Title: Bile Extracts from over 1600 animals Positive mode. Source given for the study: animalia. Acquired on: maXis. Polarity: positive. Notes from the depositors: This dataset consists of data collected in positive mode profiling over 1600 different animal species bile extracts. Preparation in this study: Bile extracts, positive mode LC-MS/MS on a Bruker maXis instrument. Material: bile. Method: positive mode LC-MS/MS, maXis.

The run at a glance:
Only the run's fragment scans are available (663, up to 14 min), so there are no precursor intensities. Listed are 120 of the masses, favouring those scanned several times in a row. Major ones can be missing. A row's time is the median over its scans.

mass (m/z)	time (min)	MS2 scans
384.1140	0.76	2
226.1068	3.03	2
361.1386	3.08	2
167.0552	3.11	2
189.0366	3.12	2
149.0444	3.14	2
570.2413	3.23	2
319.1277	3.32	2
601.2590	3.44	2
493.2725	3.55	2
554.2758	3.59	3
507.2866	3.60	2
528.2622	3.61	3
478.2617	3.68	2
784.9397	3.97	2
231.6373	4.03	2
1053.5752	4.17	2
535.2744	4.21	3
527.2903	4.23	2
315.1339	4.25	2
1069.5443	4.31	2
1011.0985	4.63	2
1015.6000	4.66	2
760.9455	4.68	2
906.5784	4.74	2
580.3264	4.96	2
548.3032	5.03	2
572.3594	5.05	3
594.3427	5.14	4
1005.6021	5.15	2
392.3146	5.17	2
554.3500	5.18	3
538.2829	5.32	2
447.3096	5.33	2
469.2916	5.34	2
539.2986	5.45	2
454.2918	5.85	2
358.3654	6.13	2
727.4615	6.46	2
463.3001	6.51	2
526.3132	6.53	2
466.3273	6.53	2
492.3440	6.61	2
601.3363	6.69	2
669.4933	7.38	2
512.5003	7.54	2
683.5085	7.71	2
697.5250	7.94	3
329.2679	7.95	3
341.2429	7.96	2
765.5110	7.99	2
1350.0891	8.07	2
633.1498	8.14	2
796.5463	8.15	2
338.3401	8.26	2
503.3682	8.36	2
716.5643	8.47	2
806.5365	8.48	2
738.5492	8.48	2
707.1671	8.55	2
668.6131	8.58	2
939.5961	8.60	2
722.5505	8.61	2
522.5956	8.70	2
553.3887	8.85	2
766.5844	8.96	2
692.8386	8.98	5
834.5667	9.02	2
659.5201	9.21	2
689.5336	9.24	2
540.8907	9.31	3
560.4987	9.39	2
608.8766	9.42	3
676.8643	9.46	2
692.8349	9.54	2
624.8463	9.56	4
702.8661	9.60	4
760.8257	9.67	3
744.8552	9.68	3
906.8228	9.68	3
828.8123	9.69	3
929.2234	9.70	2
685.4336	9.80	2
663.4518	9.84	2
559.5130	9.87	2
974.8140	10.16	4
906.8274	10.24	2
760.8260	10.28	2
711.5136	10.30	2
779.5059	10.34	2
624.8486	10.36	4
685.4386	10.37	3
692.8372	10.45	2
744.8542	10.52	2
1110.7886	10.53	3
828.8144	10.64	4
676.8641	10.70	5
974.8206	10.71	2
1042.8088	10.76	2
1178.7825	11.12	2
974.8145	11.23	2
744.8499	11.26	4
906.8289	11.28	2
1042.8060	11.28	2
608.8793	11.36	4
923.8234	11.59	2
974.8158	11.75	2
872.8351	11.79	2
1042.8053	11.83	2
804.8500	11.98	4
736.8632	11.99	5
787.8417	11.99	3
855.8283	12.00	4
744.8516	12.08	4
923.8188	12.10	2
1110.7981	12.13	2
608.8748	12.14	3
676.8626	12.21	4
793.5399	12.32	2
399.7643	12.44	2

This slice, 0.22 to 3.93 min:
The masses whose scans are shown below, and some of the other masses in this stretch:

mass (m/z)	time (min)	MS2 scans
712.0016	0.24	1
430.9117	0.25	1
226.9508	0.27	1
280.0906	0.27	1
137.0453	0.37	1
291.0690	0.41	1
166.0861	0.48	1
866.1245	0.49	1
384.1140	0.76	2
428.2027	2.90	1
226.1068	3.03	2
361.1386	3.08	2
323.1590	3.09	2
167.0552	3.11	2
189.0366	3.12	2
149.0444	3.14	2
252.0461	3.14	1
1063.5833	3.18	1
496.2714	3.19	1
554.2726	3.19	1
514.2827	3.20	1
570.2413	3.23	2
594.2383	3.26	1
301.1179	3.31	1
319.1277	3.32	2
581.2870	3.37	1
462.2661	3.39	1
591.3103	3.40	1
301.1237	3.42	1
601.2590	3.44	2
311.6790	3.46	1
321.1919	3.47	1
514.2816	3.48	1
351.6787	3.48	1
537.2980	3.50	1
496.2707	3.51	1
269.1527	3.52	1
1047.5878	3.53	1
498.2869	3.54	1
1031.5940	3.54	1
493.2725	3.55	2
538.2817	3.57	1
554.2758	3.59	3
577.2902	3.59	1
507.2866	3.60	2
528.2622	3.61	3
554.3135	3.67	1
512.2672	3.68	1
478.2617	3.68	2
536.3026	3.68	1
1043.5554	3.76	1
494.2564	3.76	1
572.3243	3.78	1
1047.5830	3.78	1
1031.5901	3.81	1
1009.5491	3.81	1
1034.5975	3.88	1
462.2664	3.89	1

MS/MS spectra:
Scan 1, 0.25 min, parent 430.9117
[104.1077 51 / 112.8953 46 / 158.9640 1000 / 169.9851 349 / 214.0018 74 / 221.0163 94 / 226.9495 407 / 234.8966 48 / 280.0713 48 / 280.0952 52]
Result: Likely salt cluster ion. This scan alone may not settle the call. Estimated probability 0.93.

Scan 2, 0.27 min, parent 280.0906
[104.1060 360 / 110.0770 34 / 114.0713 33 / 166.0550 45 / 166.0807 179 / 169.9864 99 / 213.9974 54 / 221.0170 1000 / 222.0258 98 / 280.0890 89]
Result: Tentatively Glycero-3-phosphocholine, C[N+](C)(C)CCOP(=O)([O-])OCC(O)CO (C8H20NO6P, [M+Na]+). This scan alone may not settle the call. Estimated probability 0.54.
Assigned peaks: m/z 280.0890 C8H20NNaO6P+ precursor | m/z 221.0170 C5H11NaO6P+ loss of C3H9N | m/z 104.1060 C5H14NO+
Candidates for C8H20NO6P [M+Na]+, with the chance of each: Glycero-3-phosphocholine, C[N+](C)(C)CCOP(=O)([O-])OCC(O)CO (0.54) | beta-glycerylphosphocholine, C[N+](C)(C)CCOP(=O)([O-])OC(CO)CO (0.10) | not listed (0.36)

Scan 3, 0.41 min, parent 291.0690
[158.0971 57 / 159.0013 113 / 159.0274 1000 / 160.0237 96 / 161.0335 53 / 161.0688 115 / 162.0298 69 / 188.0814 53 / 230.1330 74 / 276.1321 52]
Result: Likely Inosine, O=c1nc[nH]c2c1ncn2C1OC(CO)C(O)C1O (C10H12N4O5, [M+Na]+). Another ion of the same compound would help confirm this. Estimated probability 0.73.
Assigned peaks: m/z 162.0298 C7H4N3O2+ | m/z 161.0688 C7H10N2NaO+ | m/z 160.0237 C5H6NO5+ | m/z 159.0274 C5H4N4NaO+ | m/z 159.0013 C2H4N2NaO5+

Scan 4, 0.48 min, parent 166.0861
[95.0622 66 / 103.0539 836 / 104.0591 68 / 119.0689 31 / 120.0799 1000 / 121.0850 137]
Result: Ion C9H12NO2+, likely [M+H]+ of C9H11NO2; structure open. This scan alone may not settle the call. Estimated probability 0.86.
Assigned peaks: m/z 120.0799 C8H10N+ loss of CH2O2 | m/z 103.0539 C8H7+ loss of CH5NO2
Candidates for C9H11NO2 [M+H]+, with the chance of each: Phenylalanine, NC(Cc1ccccc1)C(=O)O (0.20) | not listed (0.80)

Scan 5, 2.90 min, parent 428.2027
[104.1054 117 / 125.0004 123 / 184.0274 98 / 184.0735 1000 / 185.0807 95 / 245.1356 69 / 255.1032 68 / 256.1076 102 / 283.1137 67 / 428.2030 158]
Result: Probably LPC 9:1;O2, C17H34NO9P, as [M+H]+. Estimated probability 0.73.
Assigned peaks: m/z 428.2030 C17H35NO9P+ precursor | m/z 245.1356 C12H21O5+ | m/z 185.0807 C9H13O4+ | m/z 184.0735 C5H15NO4P+ | m/z 125.0004 C2H6O4P+ | m/z 104.1054 C5H14NO+

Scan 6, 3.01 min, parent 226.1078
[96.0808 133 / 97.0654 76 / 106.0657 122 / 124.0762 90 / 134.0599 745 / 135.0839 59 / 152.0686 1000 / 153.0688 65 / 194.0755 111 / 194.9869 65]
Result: Composition C11H16NO4+; not identified further. This scan alone may not settle the call. Some main peaks are unassigned, so the spectrum may be mixed.

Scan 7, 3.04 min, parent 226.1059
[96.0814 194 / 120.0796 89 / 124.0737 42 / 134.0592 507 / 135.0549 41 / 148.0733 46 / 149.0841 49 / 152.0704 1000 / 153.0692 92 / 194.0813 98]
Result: Ion C11H16NO4+, likely [M+H]+ of C11H15NO4; structure open. Estimated probability 0.76.
Assigned peaks: m/z 194.0813 C10H12NO3+ loss of CH4O | m/z 152.0704 C8H10NO2+ loss of C3H6O2 | m/z 134.0592 C8H8NO+ loss of C3H8O3 | m/z 120.0796 C8H10N+ | m/z 96.0814 C6H10N+
Candidates for C11H15NO4 [M+H]+, with the chance of each: Etilevodopa, CCOC(=O)C(N)Cc1ccc(O)c(O)c1 (0.13) | Cc1ncc(CO)c2c1OC(C)(CO)OC2 (in silico) (0.03) | not listed (0.84)

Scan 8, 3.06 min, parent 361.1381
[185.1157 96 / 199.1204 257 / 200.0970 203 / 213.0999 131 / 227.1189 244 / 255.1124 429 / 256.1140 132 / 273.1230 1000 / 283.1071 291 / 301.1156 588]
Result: Ion C18H21N2O6+, likely [M+H]+ of C18H20N2O6; structure open. Estimated probability 0.81.
Assigned peaks: m/z 301.1156 C16H17N2O4+ loss of C2H4O2 | m/z 283.1071 C16H15N2O3+ loss of C2H6O3 | m/z 273.1230 C15H17N2O3+ loss of C3H4O3 | m/z 255.1124 C15H15N2O2+ | m/z 227.1189 C14H15N2O+ | m/z 185.1157 C10H17O3+

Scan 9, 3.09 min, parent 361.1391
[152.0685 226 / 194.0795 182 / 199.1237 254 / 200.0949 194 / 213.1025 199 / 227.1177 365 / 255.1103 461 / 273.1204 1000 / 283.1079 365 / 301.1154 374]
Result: Ion C18H21N2O6+, likely [M+H]+ of C18H20N2O6; structure open. Estimated probability 0.81.
Assigned peaks: m/z 301.1154 C16H17N2O4+ loss of C2H4O2 | m/z 283.1079 C16H15N2O3+ loss of C2H6O3 | m/z 227.1177 C14H15N2O+ | m/z 213.1025 C13H13N2O+ | m/z 199.1237 C13H15N2+ | m/z 194.0795 C10H12NO3+

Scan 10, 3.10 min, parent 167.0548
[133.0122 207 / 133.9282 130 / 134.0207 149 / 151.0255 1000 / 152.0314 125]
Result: Ion formula probably C5H11O6+. This scan alone may not settle the call. Some main peaks are unassigned, so the spectrum may be mixed.

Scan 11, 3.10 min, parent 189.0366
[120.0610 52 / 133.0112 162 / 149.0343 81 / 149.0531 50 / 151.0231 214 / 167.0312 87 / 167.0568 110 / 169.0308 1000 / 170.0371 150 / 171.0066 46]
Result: Ion formula probably C5H10NaO6+. Another ion of the same compound would help confirm this. Some main peaks are unassigned, so the spectrum may be mixed.

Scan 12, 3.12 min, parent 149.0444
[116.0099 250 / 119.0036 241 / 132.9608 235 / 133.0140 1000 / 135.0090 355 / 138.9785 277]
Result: Ion formula probably C6H13S2+. This scan alone may not settle the call. Some main peaks are unassigned, so the spectrum may be mixed.

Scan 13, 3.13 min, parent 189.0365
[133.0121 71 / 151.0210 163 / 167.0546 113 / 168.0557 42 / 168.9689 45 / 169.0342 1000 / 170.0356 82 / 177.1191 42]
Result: Ion formula probably C5H10NaO6+. Another ion of the same compound would help confirm this. Some main peaks are unassigned, so the spectrum may be mixed.

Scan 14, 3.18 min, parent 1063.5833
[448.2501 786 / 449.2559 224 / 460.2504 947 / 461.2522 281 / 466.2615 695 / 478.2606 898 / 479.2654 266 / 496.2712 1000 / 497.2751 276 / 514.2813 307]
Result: Ion formula probably C52H91N2O16S2+. Estimated probability 0.90. Likely class: Steroids and steroid derivatives. Another ion of the same compound would help confirm this.

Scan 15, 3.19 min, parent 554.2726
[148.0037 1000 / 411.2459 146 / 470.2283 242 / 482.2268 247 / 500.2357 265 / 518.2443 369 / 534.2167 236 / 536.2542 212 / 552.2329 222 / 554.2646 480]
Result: Ion formula probably C26H45NNaO8S+. Estimated probability 0.89. Likely class: Steroids and steroid derivatives.
Candidates for C26H45NO8S [M+Na]+, with the chance of each: CC(CCC(=O)NCCS(=O)(=O)O)C1CCC2(O)C3C(O)CC4CC(O)CC(O)C4(C)C3CCC12C (0.05) | CC(CCC(=O)NCCS(=O)(=O)O)C1CCC2C3C(O)C(O)C4CC(O)CCC4(C)C3CC(O)C12C (in silico) (0.04) | CC(CCC(=O)NCCS(=O)(=O)O)C1CCC2C3C(O)CC4C(O)C(O)CCC4(C)C3CC(O)C12C (0.03) | not listed (0.88)

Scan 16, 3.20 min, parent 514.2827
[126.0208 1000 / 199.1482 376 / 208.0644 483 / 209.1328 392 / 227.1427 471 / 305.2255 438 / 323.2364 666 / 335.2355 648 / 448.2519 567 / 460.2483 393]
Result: Composition C26H44NO7S+; not identified further. Estimated probability 0.97. Likely class: Steroids and steroid derivatives. This scan alone may not settle the call.
Assigned peaks: m/z 448.2519 C25H38NO4S+ | m/z 335.2355 C24H31O+ | m/z 323.2364 C23H31O+ | m/z 305.2255 C23H29+ | m/z 227.1427 C16H19O+ | m/z 209.1328 C16H17+ | m/z 208.0644 C7H14NO4S+ | m/z 199.1482 C15H19+ | m/z 126.0208 C2H8NO3S+

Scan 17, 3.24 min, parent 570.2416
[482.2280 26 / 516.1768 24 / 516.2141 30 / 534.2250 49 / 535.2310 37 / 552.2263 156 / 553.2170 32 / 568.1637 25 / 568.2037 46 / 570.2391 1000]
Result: Neutral losses: NH3 to 553.2170, 2 H2O to 534.2250, 3 H2O to 516.2141. Formula: undetermined. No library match.

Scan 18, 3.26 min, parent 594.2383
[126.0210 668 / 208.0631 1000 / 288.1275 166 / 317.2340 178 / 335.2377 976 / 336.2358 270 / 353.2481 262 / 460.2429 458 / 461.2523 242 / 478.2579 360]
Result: Ion C26H44NO10S2+, likely [M+H]+ of C26H43NO10S2; structure open. Estimated probability 0.88. Likely class: Steroids and steroid derivatives. This scan alone may not settle the call.
Assigned peaks: m/z 461.2523 C23H41O7S+ | m/z 208.0631 C7H14NO4S+ | m/z 126.0210 C2H8NO3S+
Candidates for C26H43NO10S2 [M+H]+, with the chance of each: CC(CCC(=O)NCCS(=O)(=O)O)C1CCC2C3C(O)CC4CC(OS(=O)(=O)O)CCC4(C)C3CC(=O)C12C (in silico) (0.12) | not listed (0.88)

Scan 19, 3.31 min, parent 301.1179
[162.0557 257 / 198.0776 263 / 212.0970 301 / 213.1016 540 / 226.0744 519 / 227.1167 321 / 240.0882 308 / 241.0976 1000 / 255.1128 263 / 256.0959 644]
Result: Ion C16H17N2O4+, likely [M+H]+ of C16H16N2O4; structure open. Estimated probability 0.71.
Assigned peaks: m/z 256.0959 C15H14NO3+ loss of CH3NO | m/z 255.1128 C15H15N2O2+ loss of CH2O2 | m/z 241.0976 C14H13N2O2+ loss of C2H4O2 | m/z 227.1167 C14H15N2O+ loss of C2H2O3 | m/z 213.1016 C13H13N2O+ loss of C3H4O3 | m/z 198.0776 C9H12NO4+ | m/z 162.0557 C9H8NO2+
Candidates for C16H16N2O4 [M+H]+, with the chance of each: C=CC1=C(C)C(=CC2=NC(=O)C(CCC(=O)O)=C2C)NC1=O (0.14) | CCc1cc(=O)n(C)c2c1C(=O)C1=C(NC(O)C=C1C)C2=O (0.04) | not listed (0.82)

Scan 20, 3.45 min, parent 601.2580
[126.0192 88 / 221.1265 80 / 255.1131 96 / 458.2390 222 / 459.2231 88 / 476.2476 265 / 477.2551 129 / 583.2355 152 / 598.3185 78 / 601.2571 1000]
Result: Small ions: 126.0192 C5H4NO3+. Formula: undetermined. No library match.

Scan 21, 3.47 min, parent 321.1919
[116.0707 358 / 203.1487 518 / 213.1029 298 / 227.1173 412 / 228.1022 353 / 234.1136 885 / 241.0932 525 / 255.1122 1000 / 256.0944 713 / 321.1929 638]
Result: Small ions: 116.0707 C5H10NO2+. Formula: undetermined. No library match.

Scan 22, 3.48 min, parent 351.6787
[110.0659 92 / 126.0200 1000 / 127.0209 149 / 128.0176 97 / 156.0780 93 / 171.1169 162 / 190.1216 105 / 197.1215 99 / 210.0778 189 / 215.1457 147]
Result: Formula: undetermined. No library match.

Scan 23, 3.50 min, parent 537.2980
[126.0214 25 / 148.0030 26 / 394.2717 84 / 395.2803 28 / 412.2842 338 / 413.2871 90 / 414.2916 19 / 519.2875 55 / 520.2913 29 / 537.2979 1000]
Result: Ion formula probably C28H45N2O6S+. Another ion of the same compound would help confirm this. Estimated probability 0.65.
Assigned peaks: m/z 537.2979 C28H45N2O6S+ precursor | m/z 519.2875 C28H43N2O5S+ loss of H2O | m/z 394.2717 C26H36NO2+ | m/z 126.0214 C2H8NO3S+

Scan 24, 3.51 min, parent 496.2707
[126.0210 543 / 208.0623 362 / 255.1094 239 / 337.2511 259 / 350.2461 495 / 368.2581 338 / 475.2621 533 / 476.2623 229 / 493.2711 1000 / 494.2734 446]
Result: Ion formula probably C26H42NO6S+. Estimated probability 0.54. Likely class: Steroids and steroid derivatives.
Assigned peaks: m/z 350.2461 C24H32NO+ | m/z 337.2511 C24H33O+ | m/z 208.0623 C7H14NO4S+ | m/z 126.0210 C2H8NO3S+

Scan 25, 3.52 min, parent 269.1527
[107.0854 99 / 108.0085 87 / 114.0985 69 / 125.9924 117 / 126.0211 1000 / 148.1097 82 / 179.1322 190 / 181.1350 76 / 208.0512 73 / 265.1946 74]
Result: Small ions: 107.0854 C8H11+. Formula: undetermined. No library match.

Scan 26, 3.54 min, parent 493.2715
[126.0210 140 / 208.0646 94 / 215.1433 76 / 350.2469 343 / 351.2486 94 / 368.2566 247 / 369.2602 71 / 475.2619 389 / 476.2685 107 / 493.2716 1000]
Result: Neutral losses: H2O to 475.2619. Ranked ion formulas (unconfirmed): C26H41N2O5S+ 0.48. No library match.

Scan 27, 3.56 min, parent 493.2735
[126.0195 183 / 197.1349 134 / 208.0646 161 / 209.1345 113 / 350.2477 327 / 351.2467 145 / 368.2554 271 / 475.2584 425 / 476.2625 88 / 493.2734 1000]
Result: Formula: undetermined. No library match.

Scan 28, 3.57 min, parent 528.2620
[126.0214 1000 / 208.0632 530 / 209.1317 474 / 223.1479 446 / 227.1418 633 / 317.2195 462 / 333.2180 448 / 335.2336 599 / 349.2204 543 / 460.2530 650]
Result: Ion formula probably C26H42NO8S+. Estimated probability 0.88. Likely class: Steroids and steroid derivatives.
Assigned peaks: m/z 335.2336 C24H31O+ | m/z 333.2180 C24H29O+ | m/z 227.1418 C16H19O+ | m/z 223.1479 C17H19+ | m/z 209.1317 C16H17+ | m/z 208.0632 C7H14NO4S+ | m/z 126.0214 C2H8NO3S+

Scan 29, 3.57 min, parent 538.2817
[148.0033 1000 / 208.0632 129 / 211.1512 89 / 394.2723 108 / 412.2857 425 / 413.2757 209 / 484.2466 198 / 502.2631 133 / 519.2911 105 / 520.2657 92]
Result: Ion formula probably C26H45NNaO7S+. Estimated probability 0.88. Likely class: Steroids and steroid derivatives.
Assigned peaks: m/z 520.2657 C26H43NNaO6S+ loss of H2O | m/z 211.1512 C13H23S+ | m/z 208.0632 C7H14NO4S+

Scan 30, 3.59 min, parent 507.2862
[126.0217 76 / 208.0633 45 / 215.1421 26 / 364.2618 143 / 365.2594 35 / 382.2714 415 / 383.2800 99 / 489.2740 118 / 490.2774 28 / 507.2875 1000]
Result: Neutral losses: H2O to 489.2740. Ranked ion formulas (unconfirmed): C27H43N2O5S+ 0.37; C30H39N2O5+ 0.26. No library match.

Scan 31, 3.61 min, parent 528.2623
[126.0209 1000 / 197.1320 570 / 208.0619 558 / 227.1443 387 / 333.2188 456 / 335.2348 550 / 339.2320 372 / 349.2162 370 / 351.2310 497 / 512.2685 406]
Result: Ion formula probably C26H42NO8S+. Estimated probability 0.69.
Assigned peaks: m/z 351.2310 C24H31O2+ | m/z 335.2348 C24H31O+ | m/z 333.2188 C24H29O+ | m/z 197.1320 C15H17+ | m/z 126.0209 C2H8NO3S+

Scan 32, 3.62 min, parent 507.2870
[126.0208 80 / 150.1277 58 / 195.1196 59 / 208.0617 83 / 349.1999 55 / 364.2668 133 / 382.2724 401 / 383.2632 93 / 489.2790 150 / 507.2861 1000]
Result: Neutral losses: H2O to 489.2790. Small ions: 150.1277 C10H16N+. Ranked ion formulas (unconfirmed): C27H43N2O5S+ 0.43. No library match.

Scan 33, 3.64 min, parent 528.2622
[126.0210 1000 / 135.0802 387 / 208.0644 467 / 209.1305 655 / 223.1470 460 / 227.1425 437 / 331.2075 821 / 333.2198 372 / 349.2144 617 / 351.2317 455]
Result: Ion formula probably C26H42NO8S+. Estimated probability 0.65.
Assigned peaks: m/z 349.2144 C24H29O2+ | m/z 333.2198 C24H29O+ | m/z 227.1425 C16H19O+ | m/z 223.1470 C17H19+ | m/z 209.1305 C16H17+ | m/z 208.0644 C7H14NO4S+ | m/z 135.0802 C9H11O+ | m/z 126.0210 C2H8NO3S+

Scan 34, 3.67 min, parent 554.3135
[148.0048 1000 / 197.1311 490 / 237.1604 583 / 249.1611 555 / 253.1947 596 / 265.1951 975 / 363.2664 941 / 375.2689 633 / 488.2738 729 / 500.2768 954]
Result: Ion formula probably C29H48NO7S+. The call may need more than this one scan. Estimated probability 0.52.
Assigned peaks: m/z 363.2664 C26H35O+ | m/z 265.1951 C20H25+ | m/z 253.1947 C19H25+ | m/z 249.1611 C19H21+ | m/z 197.1311 C15H17+ | m/z 148.0048 C4H6NO3S+

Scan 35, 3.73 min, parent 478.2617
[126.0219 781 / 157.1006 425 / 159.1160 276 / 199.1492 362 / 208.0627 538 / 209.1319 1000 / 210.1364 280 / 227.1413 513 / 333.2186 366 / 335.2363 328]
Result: Composition C26H40NO5S+; not identified further. Estimated probability 0.93. Likely class: Steroids and steroid derivatives. This scan alone may not settle the call.
Assigned peaks: m/z 335.2363 C24H31O+ | m/z 333.2186 C24H29O+ | m/z 227.1413 C16H19O+ | m/z 209.1319 C16H17+ | m/z 208.0627 C7H14NO4S+ | m/z 159.1160 C12H15+ | m/z 157.1006 C12H13+ | m/z 126.0219 C2H8NO3S+

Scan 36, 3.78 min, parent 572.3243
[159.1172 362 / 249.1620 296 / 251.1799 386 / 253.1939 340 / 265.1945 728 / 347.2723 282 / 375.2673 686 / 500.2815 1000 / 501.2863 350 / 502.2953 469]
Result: Ion C29H50NO8S+, likely [M+H]+ of C29H49NO8S; structure open. Estimated probability 0.70. Likely class: Steroids and steroid derivatives.
Assigned peaks: m/z 500.2815 C29H42NO4S+ | m/z 347.2723 C26H35+ | m/z 265.1945 C20H25+ | m/z 253.1939 C19H25+ | m/z 249.1620 C19H21+ | m/z 159.1172 C12H15+

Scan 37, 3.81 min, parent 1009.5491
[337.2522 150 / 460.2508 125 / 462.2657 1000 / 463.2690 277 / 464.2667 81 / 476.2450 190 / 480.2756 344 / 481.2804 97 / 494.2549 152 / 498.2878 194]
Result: Ion formula probably C52H85N2O13S2+. Another ion of the same compound would help confirm this. Estimated probability 0.85.

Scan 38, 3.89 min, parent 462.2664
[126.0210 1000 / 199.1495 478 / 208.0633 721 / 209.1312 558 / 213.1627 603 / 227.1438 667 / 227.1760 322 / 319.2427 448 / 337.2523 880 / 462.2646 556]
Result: Ion formula probably C26H40NO4S+. Estimated probability 0.64.
Assigned peaks: m/z 462.2646 C26H40NO4S+ precursor | m/z 213.1627 C16H21+ | m/z 209.1312 C16H17+ | m/z 208.0633 C7H14NO4S+ | m/z 126.0210 C2H8NO3S+

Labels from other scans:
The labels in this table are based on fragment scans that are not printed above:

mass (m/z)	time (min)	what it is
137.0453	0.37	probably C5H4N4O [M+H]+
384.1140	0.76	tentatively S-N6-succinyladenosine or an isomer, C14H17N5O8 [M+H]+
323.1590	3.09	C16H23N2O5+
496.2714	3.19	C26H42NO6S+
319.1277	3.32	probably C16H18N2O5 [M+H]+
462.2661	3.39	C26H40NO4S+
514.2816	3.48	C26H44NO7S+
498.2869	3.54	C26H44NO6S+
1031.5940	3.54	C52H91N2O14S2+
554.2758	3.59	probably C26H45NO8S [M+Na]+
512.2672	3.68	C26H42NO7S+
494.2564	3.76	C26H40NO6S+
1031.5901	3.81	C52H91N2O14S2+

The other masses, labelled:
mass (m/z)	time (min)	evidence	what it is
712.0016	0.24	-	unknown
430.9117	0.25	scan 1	probably a salt cluster ion
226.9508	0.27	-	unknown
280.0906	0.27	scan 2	tentatively Glycero-3-phosphocholine, C8H20NO6P [M+Na]+
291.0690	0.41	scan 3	likely Inosine, C10H12N4O5 [M+Na]+
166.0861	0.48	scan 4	probably C9H11NO2 [M+H]+
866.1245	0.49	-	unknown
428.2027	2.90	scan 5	likely LPC 9:1;O2, C17H34NO9P [M+H]+
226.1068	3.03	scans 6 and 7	probably C11H15NO4 [M+H]+
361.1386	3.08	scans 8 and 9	probably C18H20N2O6 [M+H]+
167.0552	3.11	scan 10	tentatively C5H11O6+ (the spectrum may be mixed)
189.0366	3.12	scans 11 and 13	tentatively C5H10NaO6+ (the spectrum may be mixed)
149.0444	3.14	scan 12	tentatively C6H13S2+ (the spectrum may be mixed)
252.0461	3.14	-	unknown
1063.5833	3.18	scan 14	tentatively C52H91N2O16S2+
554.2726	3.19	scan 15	tentatively C26H45NNaO8S+
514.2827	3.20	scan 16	probably C26H44NO7S+
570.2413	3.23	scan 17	unknown
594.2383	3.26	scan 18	probably C26H43NO10S2 [M+H]+
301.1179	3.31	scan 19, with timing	probably [M+H-H2O]+ of the molecule that gives 319.1277 (C16H18N2O5)
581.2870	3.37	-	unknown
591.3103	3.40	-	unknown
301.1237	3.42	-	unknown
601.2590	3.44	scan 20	unknown
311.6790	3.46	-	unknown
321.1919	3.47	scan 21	unknown
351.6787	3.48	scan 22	unknown
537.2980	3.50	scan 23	tentatively C28H45N2O6S+
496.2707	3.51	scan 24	tentatively C26H42NO6S+
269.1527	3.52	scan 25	unknown
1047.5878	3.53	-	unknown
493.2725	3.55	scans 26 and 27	unknown
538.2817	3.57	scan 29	tentatively C26H45NNaO7S+
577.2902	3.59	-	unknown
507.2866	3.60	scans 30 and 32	unknown
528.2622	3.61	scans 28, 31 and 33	tentatively C26H42NO8S+
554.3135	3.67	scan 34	tentatively C29H48NO7S+
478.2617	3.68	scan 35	probably C26H40NO5S+
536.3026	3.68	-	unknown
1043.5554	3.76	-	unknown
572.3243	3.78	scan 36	probably C29H49NO8S [M+H]+
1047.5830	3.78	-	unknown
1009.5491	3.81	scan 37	tentatively C52H85N2O13S2+
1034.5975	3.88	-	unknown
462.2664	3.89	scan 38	tentatively C26H40NO4S+

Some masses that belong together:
- At 3.32 min, 2 masses probably come from one molecule, C16H18N2O5: 319.1277 [M+H]+ and 301.1179 [M+H-H2O]+.